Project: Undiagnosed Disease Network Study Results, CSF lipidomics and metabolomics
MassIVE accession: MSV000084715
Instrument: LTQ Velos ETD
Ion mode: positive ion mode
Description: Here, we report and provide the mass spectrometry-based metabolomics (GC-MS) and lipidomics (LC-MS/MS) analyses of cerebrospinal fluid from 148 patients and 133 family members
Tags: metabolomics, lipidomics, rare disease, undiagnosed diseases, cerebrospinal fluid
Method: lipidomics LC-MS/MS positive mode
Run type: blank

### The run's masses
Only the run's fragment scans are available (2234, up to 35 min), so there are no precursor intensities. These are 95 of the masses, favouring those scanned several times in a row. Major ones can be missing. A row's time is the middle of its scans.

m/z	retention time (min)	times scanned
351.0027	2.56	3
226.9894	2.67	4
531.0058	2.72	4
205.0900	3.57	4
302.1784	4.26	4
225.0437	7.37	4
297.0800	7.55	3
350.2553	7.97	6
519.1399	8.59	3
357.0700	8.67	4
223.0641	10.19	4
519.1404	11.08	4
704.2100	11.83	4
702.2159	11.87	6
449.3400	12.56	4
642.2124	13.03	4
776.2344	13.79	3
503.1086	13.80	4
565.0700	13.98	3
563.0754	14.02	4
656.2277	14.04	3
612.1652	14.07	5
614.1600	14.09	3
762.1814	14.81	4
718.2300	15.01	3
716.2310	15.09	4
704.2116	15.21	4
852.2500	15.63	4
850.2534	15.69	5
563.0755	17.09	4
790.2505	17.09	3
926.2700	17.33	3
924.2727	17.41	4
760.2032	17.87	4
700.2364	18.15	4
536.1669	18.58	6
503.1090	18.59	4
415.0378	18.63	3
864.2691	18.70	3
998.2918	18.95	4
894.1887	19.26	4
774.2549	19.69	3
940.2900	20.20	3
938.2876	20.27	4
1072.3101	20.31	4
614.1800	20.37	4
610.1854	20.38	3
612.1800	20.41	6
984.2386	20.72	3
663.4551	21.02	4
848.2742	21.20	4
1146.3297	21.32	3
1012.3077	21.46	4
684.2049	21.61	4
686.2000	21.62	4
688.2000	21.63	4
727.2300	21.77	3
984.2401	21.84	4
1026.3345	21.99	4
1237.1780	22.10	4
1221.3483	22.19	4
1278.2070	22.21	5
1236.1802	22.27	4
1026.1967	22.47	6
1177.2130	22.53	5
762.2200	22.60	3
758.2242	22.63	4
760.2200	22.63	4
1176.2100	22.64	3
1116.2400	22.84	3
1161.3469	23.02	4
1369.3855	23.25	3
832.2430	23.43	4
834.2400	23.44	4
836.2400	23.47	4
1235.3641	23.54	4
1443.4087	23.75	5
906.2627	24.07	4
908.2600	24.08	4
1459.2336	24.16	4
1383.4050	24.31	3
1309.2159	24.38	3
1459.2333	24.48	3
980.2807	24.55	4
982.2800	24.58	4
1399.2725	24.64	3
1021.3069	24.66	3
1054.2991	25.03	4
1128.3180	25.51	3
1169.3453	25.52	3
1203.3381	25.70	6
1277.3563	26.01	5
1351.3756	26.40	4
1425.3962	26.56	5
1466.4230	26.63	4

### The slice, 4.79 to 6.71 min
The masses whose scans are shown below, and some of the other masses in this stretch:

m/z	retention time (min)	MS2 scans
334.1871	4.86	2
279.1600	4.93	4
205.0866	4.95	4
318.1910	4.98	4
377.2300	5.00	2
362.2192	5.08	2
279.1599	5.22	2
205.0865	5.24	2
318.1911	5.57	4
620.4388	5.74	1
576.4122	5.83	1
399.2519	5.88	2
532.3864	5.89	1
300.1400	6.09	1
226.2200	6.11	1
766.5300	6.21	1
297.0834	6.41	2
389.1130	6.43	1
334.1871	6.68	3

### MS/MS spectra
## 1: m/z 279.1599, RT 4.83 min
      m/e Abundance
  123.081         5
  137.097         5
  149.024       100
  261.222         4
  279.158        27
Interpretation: Ion C16H23O4+, likely [M+H]+ of C16H22O4; structure open. Likely class: Benzene and substituted derivatives.
Peak formulas, by exact mass: 279.158 = C16H23O4+ precursor; 149.024 = C8H5O3+ (loss of C8H18O); 137.097 = C9H13O+ (loss of C7H10O3); 123.081 = C8H11O+ (loss of C8H12O3)

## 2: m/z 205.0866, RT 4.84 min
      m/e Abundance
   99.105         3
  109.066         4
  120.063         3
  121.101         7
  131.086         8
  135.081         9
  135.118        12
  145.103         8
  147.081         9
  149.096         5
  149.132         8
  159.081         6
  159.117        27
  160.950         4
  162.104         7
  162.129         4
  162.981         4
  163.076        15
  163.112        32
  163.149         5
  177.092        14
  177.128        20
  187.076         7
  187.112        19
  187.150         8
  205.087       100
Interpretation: Ion formula probably C12H13O3+. A better scan would help confirm this.

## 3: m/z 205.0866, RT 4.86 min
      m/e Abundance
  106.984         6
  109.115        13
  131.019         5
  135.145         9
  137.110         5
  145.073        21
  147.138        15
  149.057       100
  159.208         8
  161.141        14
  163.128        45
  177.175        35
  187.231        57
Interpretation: Ion formula probably C12H13O3+. A better scan would help confirm this. Some main peaks are unassigned, so the spectrum may be mixed.

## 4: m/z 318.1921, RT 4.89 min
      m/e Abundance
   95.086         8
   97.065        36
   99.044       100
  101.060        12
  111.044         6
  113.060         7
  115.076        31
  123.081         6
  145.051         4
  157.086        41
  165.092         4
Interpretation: Ion C15H28NO6+, likely [M+NH4]+ of C15H24O6; structure open. A better scan would help confirm this.
Peak formulas, by exact mass: 165.092 = C10H13O2+; 157.086 = C8H13O3+ (loss of C7H15NO3); 145.051 = C6H9O4+ (loss of C9H19NO2); 123.081 = C8H11O+ (loss of C7H17NO5); 115.076 = C6H11O2+; 113.060 = C6H9O2+; 111.044 = C6H7O2+; 101.060 = C5H9O2+; 99.044 = C5H7O2+; 97.065 = C6H9O+; 95.086 = C7H11+

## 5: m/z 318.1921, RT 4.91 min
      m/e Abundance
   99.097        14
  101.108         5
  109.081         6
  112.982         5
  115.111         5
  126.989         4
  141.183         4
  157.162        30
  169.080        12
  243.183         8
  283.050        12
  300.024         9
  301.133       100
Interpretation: Ion formula C15H28NO6+; adduct and structure open. A better scan would help confirm this. Some main peaks are unassigned, so the spectrum may be mixed.

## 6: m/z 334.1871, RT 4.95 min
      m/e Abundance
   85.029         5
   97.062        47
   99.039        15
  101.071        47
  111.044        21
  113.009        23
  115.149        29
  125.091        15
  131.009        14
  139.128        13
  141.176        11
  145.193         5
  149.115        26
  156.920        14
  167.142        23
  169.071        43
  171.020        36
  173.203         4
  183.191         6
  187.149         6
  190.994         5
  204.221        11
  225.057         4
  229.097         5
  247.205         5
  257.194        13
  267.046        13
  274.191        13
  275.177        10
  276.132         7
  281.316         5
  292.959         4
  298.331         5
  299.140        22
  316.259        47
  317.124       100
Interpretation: Fragments with one fitting formula: 115.149 C8H19+, 101.071 C4H9N2O+, 85.029 C4H5O2+. No confident formula. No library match.

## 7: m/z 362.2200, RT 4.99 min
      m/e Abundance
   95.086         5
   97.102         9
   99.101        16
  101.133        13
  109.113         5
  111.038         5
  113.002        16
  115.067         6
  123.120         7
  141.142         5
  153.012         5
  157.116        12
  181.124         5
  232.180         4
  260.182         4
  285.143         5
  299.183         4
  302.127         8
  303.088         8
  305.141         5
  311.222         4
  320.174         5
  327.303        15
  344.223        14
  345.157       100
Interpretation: Ion formula probably C17H32NO7+. A better scan would help confirm this. Some main peaks are unassigned, so the spectrum may be mixed.

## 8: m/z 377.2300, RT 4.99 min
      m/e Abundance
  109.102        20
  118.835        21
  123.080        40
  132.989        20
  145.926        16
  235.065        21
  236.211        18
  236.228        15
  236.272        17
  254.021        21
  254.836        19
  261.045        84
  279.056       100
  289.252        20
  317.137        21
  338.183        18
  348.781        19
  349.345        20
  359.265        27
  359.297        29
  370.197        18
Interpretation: Neutral losses: C2H8NO4P to 236.211. Fragments with one fitting formula: 109.102 C8H13+. No confident formula. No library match.

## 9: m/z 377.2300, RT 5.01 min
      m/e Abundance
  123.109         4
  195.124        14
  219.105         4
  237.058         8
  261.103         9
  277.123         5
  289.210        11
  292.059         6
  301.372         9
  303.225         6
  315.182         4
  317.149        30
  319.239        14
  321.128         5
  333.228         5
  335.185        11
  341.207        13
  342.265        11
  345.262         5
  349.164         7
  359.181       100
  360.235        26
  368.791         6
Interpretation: Neutral losses: 2 H2O to 341.207, C3H6 to 335.185. No confident formula. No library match.

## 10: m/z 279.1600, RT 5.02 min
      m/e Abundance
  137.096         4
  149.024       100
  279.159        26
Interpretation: [M+H]+ of C16H22O4; a weak lead is Dibutyl phthalate, CCCCOC(=O)c1ccccc1C(=O)OCCCC or something close to it.
Peak formulas, by exact mass: 279.159 = C16H23O4+ precursor; 149.024 = C8H5O3+ (loss of C8H18O); 137.096 = C9H13O+ (loss of C7H10O3)

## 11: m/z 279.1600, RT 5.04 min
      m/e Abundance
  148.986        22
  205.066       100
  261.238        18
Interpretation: Ion formula C16H23O4+; adduct and structure open. A better scan would help confirm this. Some main peaks are unassigned, so the spectrum may be mixed.

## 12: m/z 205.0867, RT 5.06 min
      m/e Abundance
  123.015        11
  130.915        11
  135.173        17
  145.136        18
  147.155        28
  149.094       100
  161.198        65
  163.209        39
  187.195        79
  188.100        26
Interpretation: Ion formula probably C12H13O3+. A better scan would help confirm this. Some main peaks are unassigned, so the spectrum may be mixed.

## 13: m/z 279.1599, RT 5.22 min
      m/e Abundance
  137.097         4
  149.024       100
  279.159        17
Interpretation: Ion C16H23O4+, likely [M+H]+ of C16H22O4; structure open. Likely class: Benzene and substituted derivatives.
Peak formulas, by exact mass: 279.159 = C16H23O4+ precursor; 149.024 = C8H5O3+ (loss of C8H18O); 137.097 = C9H13O+ (loss of C7H10O3)

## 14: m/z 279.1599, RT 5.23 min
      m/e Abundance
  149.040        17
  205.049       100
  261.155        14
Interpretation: Ion formula C16H23O4+; adduct and structure open. A better scan would help confirm this. Some main peaks are unassigned, so the spectrum may be mixed.

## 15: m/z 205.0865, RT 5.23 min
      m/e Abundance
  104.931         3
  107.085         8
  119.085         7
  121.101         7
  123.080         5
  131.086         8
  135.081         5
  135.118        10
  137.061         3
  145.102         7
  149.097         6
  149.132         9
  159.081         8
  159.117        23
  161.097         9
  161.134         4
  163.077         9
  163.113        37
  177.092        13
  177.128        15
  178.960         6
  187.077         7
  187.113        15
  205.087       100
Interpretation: Ion formula probably C12H13O3+. A better scan would help confirm this.

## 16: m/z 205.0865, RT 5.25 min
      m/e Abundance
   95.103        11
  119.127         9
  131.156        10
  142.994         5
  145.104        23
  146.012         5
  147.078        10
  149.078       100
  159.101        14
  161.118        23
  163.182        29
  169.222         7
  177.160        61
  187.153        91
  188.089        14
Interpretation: Ion formula probably C12H13O3+. A better scan would help confirm this. Some main peaks are unassigned, so the spectrum may be mixed.

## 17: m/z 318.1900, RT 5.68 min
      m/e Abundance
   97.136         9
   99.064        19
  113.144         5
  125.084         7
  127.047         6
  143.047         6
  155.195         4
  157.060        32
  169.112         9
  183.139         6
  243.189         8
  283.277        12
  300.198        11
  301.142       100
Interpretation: Ion formula C15H28NO6+; adduct and structure open. A better scan would help confirm this. Some main peaks are unassigned, so the spectrum may be mixed.

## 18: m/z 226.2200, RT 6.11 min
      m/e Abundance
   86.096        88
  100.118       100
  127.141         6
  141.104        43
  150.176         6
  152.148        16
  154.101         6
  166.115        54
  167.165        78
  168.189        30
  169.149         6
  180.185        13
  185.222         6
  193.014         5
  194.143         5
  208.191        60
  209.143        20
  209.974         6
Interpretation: No confident formula. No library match.

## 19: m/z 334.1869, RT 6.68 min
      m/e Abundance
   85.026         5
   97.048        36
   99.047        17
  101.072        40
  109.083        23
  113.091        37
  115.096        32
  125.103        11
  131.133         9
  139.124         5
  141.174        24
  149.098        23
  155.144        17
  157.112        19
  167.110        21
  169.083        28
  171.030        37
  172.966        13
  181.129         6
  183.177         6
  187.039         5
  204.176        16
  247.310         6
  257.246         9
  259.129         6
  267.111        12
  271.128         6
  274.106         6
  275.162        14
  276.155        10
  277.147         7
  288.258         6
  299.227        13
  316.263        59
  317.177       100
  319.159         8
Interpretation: Fragments with one fitting formula: 139.124 C8H15N2+, 101.072 C4H9N2O+. No confident formula. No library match.

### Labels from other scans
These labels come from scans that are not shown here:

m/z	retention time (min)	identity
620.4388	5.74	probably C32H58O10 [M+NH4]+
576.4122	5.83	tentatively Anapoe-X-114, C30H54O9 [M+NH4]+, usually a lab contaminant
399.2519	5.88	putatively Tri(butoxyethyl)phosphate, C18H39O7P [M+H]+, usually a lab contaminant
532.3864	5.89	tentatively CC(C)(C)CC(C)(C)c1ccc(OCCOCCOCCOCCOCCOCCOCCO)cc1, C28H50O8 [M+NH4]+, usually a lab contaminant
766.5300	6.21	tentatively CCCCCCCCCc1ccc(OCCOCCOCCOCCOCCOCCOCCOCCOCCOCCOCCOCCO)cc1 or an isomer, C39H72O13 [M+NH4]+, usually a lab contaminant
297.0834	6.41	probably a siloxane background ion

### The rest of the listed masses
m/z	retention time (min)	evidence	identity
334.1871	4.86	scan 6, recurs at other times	no label (perhaps background, or a peak's tail)
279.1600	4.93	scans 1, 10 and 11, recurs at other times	tentatively Dibutyl phthalate or an isomer, C16H22O4 [M+H]+, usually a lab contaminant (perhaps background, or a peak's tail)
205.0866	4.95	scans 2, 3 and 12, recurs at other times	tentatively C12H13O3+ (perhaps background, or a peak's tail)
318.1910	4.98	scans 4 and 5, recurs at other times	probably C15H24O6 [M+NH4]+ (perhaps background, or a peak's tail)
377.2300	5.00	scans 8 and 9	no label
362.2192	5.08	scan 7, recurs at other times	tentatively C17H32NO7+ (the spectrum may be mixed) (perhaps background, or a peak's tail)
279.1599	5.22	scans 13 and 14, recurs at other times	probably C16H22O4 [M+H]+ (perhaps background, or a peak's tail)
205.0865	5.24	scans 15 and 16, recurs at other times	tentatively C12H13O3+ (perhaps background, or a peak's tail)
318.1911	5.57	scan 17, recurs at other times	probably C15H28NO6+ (the spectrum may be mixed) (perhaps background, or a peak's tail)
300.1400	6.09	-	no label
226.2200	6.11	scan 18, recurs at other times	no label (perhaps background, or a peak's tail)
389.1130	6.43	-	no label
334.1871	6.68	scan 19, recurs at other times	no label (perhaps background, or a peak's tail)